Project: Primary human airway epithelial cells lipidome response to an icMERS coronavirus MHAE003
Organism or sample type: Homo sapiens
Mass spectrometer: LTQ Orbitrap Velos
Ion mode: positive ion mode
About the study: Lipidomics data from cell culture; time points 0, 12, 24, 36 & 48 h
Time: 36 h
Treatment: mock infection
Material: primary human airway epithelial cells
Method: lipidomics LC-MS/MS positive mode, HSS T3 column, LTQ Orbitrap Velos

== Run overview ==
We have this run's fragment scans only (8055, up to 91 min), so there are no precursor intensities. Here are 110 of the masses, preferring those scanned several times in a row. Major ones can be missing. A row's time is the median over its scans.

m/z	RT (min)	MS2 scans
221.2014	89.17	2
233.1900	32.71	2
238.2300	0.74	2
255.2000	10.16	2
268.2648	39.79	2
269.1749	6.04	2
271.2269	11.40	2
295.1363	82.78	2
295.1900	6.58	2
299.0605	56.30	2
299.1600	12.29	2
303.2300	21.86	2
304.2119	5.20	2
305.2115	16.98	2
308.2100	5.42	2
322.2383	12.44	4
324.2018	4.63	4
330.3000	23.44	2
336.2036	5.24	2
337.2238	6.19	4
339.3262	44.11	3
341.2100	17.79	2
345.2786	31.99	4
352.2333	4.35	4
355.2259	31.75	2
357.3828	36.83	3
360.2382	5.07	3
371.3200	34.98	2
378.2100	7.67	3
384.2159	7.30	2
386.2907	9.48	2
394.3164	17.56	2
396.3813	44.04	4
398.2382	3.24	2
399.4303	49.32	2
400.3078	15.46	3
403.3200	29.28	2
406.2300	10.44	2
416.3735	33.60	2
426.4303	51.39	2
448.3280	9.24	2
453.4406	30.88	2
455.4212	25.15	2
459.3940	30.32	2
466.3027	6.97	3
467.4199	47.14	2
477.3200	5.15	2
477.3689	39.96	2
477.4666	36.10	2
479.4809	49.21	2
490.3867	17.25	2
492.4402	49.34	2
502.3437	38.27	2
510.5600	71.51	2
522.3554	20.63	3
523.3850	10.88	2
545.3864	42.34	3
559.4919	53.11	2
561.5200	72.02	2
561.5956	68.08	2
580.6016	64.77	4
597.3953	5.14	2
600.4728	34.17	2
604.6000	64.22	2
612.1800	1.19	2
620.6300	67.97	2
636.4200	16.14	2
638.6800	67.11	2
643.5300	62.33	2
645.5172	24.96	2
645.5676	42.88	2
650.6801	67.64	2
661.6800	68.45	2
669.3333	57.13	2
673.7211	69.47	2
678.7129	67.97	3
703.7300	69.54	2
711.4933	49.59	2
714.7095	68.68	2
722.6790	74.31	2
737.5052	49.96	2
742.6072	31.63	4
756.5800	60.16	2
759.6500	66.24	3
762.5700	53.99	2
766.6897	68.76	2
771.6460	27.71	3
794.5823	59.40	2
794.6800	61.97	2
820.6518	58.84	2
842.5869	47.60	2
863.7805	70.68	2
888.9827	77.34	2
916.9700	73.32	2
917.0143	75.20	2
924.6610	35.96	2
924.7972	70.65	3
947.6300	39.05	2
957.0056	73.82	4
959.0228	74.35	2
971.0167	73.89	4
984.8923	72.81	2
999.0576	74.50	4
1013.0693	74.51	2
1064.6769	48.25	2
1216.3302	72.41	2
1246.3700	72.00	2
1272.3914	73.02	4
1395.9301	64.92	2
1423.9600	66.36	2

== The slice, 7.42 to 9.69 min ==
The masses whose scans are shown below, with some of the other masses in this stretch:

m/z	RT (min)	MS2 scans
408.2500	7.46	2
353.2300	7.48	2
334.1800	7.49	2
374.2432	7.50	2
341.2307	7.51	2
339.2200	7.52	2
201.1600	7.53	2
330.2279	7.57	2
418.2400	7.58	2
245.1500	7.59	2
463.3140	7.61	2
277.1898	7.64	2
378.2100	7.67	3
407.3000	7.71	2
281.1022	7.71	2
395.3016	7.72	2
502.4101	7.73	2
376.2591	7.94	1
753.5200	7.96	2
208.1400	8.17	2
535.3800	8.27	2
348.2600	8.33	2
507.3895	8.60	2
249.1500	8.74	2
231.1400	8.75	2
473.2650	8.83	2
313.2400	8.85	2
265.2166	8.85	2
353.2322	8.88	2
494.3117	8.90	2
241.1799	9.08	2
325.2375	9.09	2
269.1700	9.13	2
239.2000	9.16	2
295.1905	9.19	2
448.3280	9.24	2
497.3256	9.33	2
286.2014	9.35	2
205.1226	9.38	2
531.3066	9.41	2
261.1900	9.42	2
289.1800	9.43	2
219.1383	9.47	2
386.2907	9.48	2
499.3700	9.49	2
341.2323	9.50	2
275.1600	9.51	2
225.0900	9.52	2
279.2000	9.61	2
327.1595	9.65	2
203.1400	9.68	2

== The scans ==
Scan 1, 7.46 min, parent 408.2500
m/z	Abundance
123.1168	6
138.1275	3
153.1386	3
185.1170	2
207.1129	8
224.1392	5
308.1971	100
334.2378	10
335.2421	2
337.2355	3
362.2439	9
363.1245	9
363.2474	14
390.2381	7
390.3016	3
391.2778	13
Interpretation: By mass alone: 123.1168 C9H15+. Formula candidates: C21H34N3O5+, score 0.15.

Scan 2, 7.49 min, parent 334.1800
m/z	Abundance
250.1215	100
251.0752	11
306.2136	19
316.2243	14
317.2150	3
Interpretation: Ion formula probably C22H24NO2+.
Fragment ions:
  250.1215: C17H16NO+ (loss of C5H8O)

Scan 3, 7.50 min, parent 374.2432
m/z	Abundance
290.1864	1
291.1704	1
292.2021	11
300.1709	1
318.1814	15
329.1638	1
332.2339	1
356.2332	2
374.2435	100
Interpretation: Precursor loses H2O to 356.2332, C4H8 to 318.1814. Formula candidates: C21H32N3O3+, score 0.78; C19H37NO4P+, score 0.11. If right, neutral C21H31N3O3, [M+H]+. Assuming C21H32N3O3+: fragment formulas: 356.2332 C21H30N3O2+, 332.2339 C19H30N3O2+, 318.1814 C17H24N3O3+, 300.1709 C17H22N3O2+, 292.2021 C16H26N3O2+, 291.1704 C16H23N2O3+, 290.1864 C16H24N3O2+.

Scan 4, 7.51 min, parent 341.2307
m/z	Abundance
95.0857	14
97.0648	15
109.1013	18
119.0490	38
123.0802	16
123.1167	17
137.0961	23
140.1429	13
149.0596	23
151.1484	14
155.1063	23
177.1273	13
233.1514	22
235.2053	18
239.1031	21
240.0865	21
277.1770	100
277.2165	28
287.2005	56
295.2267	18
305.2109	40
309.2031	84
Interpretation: Precursor loses 2 H2O to 305.2109, CH2O2 to 295.2267, 3 H2O to 287.2005, CH2O2 + H2O to 277.2165. By mass alone: 151.1484 C11H19+, 140.1429 C9H18N+, 123.1167 C9H15+, 109.1013 C8H13+, 95.0857 C7H11+.

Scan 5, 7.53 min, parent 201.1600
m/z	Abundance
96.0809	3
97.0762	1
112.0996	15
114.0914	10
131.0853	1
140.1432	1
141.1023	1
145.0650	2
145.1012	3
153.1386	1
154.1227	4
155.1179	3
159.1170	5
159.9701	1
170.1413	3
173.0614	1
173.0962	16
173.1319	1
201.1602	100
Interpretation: Ion formula probably C10H21N2O2+. This scan alone may not settle the call.
Fragment ions:
  96.0809: C6H10N+
  97.0762: C5H9N2+
  114.0914: C6H12NO+ (loss of C4H9NO)
  140.1432: C9H18N+ (loss of CH3NO2)
  141.1023: C7H13N2O+ (loss of C3H8O)
  153.1386: C9H17N2+ (loss of CH4O2)
  154.1227: C9H16NO+ (loss of CH5NO)
  155.1179: C8H15N2O+ (loss of C2H6O)
  201.1602: C10H21N2O2+ (precursor)

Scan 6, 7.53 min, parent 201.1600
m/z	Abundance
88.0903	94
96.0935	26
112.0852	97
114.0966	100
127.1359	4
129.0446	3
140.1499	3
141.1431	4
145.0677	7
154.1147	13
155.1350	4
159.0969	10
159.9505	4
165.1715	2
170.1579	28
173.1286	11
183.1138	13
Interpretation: Ion formula probably C10H21N2O2+. Much of the strong signal is not assigned to this ion.

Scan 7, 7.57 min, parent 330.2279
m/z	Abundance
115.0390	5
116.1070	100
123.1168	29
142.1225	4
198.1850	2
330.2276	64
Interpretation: Ion C17H32NO5+, likely [M+H]+ of C17H31NO5; structure open. Class: Fatty Acyls.
Candidates for C17H31NO5 [M+H]+, with the chance of each:
  0.09 COCCN1C(C)(C)CC(OC(=O)CCCC(=O)O)CC1(C)C (in silico)
  0.06 COCCN1C(C)(C)CC(OC(=O)CCC(=O)OC)CC1(C)C (in silico)
  0.85 other
Fragment ions:
  115.0390: C5H7O3+
  116.1070: C6H14NO+
  123.1168: C9H15+
  142.1225: C8H16NO+
  330.2276: C17H32NO5+ (precursor)

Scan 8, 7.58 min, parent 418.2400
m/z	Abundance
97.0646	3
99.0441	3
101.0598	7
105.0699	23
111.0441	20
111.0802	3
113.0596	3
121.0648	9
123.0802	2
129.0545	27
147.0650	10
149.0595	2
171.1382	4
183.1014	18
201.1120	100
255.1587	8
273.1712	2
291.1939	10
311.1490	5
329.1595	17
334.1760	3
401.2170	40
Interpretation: Ion formula C20H36NO8+; adduct and structure open.
Fragment ions:
  101.0598: C5H9O2+
  105.0699: C8H9+
  111.0441: C6H7O2+
  121.0648: C8H9O+
  129.0545: C6H9O3+
  147.0650: C6H11O4+
  183.1014: C10H15O3+
  201.1120: C10H17O4+
  255.1587: C14H23O4+
  291.1939: C18H27O3+
  329.1595: C16H25O7+ (loss of C4H11NO)
  401.2170: C20H33O8+ (loss of NH3)

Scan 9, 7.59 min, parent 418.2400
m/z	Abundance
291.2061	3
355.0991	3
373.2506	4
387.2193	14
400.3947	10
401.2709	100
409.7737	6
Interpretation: Ion formula C20H36NO8+; adduct and structure open. This scan alone may not settle the call. Much of the strong signal is not assigned to this ion.

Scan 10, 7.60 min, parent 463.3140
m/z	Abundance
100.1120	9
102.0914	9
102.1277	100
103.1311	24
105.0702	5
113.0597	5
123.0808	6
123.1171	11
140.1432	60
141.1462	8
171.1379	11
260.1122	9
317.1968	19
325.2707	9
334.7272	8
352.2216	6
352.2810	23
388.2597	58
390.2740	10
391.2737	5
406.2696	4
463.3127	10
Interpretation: By mass alone: 140.1432 C9H18N+, 123.1171 C9H15+, 105.0702 C8H9+, 102.1277 C6H16N+, 100.1120 C6H14N+.

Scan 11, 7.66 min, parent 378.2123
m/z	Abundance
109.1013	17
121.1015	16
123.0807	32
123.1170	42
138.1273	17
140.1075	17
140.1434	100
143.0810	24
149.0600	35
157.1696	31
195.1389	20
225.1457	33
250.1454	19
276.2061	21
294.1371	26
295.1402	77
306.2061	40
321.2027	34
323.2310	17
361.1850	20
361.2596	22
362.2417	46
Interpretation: Ion formula probably C17H32NO8+. This spectrum alone may not be enough to confirm it.
Fragment ions:
  109.1013: C8H13+
  121.1015: C9H13+
  123.0807: C8H11O+
  123.1170: C9H15+
  149.0600: C9H9O2+
  195.1389: C12H19O2+
  250.1454: C14H20NO3+
  295.1402: C12H23O8+ (loss of C5H9N)
  361.1850: C17H29O8+ (loss of NH3)

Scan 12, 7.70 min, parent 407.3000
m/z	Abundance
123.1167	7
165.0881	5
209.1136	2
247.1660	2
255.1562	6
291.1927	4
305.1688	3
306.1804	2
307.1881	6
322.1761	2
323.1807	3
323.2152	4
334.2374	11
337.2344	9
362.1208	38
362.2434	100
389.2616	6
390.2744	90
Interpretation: Precursor loses NH3 to 390.2744, C2H7N to 362.2434. By mass alone: 123.1167 C9H15+.

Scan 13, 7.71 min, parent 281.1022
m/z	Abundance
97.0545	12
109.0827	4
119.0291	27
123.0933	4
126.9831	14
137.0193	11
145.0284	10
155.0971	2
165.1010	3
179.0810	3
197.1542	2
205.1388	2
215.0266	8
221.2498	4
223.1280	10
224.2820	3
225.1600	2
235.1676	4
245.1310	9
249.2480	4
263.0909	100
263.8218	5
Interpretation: Ion formula C14H17O6+; adduct and structure open. This scan alone may not settle the call.
Fragment ions:
  145.0284: C9H5O2+
  263.0909: C14H15O5+ (loss of H2O)

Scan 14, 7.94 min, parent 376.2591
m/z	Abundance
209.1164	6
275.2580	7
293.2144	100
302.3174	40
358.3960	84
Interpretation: Ion formula probably C21H34N3O3+. Another ion of the same compound would help confirm this.

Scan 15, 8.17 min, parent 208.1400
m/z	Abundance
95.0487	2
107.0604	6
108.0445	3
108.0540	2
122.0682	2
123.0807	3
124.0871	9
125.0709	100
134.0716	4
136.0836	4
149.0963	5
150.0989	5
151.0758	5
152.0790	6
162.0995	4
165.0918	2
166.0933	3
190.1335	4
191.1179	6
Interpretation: No annotation.

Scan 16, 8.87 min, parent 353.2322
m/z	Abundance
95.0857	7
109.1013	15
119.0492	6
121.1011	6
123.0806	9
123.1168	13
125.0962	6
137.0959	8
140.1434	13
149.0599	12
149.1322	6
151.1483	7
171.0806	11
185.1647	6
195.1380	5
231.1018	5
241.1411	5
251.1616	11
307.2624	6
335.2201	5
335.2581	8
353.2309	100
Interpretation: Ion formula C20H33O5+; adduct and structure open.
Fragment ions:
  95.0857: C7H11+
  109.1013: C8H13+
  119.0492: C8H7O+
  121.1011: C9H13+
  123.0806: C8H11O+
  123.1168: C9H15+
  125.0962: C8H13O+
  137.0959: C9H13O+
  149.0599: C9H9O2+
  149.1322: C11H17+
  151.1483: C11H19+
  171.0806: C12H11O+
  195.1380: C12H19O2+
  335.2201: C20H31O4+ (loss of H2O)
  353.2309: C20H33O5+ (precursor)

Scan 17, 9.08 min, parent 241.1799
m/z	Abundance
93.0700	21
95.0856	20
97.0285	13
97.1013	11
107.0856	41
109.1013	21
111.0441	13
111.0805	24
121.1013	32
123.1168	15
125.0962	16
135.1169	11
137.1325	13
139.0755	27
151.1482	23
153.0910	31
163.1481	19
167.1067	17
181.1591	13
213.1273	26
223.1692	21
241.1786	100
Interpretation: Ion formula C14H25O3+; adduct and structure open.
Fragment ions:
  93.0700: C7H9+
  95.0856: C7H11+
  97.0285: C5H5O2+
  97.1013: C7H13+
  107.0856: C8H11+
  109.1013: C8H13+
  111.0441: C6H7O2+
  111.0805: C7H11O+
  121.1013: C9H13+
  123.1168: C9H15+
  125.0962: C8H13O+
  135.1169: C10H15+
  137.1325: C10H17+
  139.0755: C8H11O2+
  151.1482: C11H19+ (loss of C3H6O3)
  153.0910: C9H13O2+ (loss of C5H12O)
  163.1481: C12H19+ (loss of C2H6O3)
  167.1067: C10H15O2+ (loss of C4H10O)
  181.1591: C12H21O+ (loss of C2H4O2)
  223.1692: C14H23O2+ (loss of H2O)
  241.1786: C14H25O3+ (precursor)

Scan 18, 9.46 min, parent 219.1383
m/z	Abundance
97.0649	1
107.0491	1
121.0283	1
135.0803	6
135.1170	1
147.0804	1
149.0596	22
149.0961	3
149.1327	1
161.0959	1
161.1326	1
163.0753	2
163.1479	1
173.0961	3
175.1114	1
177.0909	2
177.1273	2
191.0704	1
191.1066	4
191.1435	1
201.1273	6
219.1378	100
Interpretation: Ion formula C14H19O2+; adduct and structure open.
Fragment ions:
  97.0649: C6H9O+
  107.0491: C7H7O+
  121.0283: C7H5O2+ (loss of C7H14)
  135.0803: C9H11O+ (loss of C5H8O)
  147.0804: C10H11O+ (loss of C4H8O)
  149.0596: C9H9O2+ (loss of C5H10)
  149.0961: C10H13O+ (loss of C4H6O)
  161.1326: C12H17+ (loss of C2H2O2)
  163.0753: C10H11O2+ (loss of C4H8)
  173.0961: C12H13O+ (loss of C2H6O)
  175.1114: C12H15O+ (loss of C2H4O)
  177.0909: C11H13O2+ (loss of C3H6)
  177.1273: C12H17O+ (loss of C2H2O)
  191.1066: C12H15O2+ (loss of C2H4)
  191.1435: C13H19O+ (loss of CO)
  201.1273: C14H17O+ (loss of H2O)
  219.1378: C14H19O2+ (precursor)

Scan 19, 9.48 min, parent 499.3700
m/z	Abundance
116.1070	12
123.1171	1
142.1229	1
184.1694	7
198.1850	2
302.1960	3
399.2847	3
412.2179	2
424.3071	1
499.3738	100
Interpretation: Ion C27H51N2O6+, likely [M+H]+ of C27H50N2O6; structure open.
Fragment ions:
  116.1070: C6H14NO+
  123.1171: C9H15+
  142.1229: C8H16NO+
  184.1694: C11H22NO+
  198.1850: C12H24NO+
  302.1960: C15H28NO5+
  399.2847: C21H39N2O5+
  424.3071: C24H42NO5+ (loss of C3H9NO)
  499.3738: C27H51N2O6+ (precursor)

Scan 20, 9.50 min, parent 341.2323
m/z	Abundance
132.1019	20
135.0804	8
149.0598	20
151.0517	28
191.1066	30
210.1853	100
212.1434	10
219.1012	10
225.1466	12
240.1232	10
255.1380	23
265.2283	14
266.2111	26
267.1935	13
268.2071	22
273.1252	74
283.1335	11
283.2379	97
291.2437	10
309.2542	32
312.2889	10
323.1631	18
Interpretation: Unassigned.

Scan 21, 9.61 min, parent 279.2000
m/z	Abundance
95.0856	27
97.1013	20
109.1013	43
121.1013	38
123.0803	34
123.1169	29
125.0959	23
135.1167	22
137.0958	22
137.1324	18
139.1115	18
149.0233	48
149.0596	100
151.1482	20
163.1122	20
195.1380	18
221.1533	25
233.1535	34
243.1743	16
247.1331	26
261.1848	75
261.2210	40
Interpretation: No annotation.

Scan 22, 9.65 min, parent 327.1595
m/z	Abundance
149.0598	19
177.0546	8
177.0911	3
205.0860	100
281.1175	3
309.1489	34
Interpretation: Ion formula C20H23O4+; adduct and structure open.
Fragment ions:
  149.0598: C9H9O2+
  177.0546: C10H9O3+
  205.0860: C12H13O3+
  309.1489: C20H21O3+ (loss of H2O)

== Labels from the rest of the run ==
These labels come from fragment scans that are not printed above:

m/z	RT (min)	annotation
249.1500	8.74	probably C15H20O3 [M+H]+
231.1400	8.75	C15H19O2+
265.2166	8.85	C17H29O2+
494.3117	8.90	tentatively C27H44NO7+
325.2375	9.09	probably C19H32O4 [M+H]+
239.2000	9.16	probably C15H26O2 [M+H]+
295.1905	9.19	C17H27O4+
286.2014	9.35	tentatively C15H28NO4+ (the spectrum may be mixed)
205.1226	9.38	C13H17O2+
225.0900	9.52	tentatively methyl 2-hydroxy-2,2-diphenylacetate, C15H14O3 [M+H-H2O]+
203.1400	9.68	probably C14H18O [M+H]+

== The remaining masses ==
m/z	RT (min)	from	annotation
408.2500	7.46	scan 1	unknown
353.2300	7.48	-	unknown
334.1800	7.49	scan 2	tentatively C22H24NO2+
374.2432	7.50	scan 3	unknown
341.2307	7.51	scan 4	unknown
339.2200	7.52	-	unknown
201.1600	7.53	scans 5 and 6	tentatively C10H21N2O2+
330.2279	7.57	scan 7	probably C17H31NO5 [M+H]+
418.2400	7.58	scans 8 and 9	C20H36NO8+
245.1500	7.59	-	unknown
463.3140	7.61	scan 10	unknown
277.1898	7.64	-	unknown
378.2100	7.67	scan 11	tentatively C17H32NO8+
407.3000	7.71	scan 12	unknown
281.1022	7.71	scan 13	probably C14H17O6+
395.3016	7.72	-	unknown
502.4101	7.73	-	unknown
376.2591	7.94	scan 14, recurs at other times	tentatively C21H34N3O3+ (perhaps background, or a peak's tail)
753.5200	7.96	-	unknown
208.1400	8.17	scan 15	unknown
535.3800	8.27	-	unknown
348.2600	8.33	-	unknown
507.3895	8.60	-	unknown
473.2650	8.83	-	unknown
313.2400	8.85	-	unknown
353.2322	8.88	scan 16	C20H33O5+
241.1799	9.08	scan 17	C14H25O3+
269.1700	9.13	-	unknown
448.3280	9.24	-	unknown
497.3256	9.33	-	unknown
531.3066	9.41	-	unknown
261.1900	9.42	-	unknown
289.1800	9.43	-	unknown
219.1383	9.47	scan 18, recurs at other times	C14H19O2+ (perhaps background, or a peak's tail)
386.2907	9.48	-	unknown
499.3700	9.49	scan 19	probably C27H50N2O6 [M+H]+
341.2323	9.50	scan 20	unknown
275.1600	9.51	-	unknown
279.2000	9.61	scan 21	unknown
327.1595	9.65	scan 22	C20H23O4+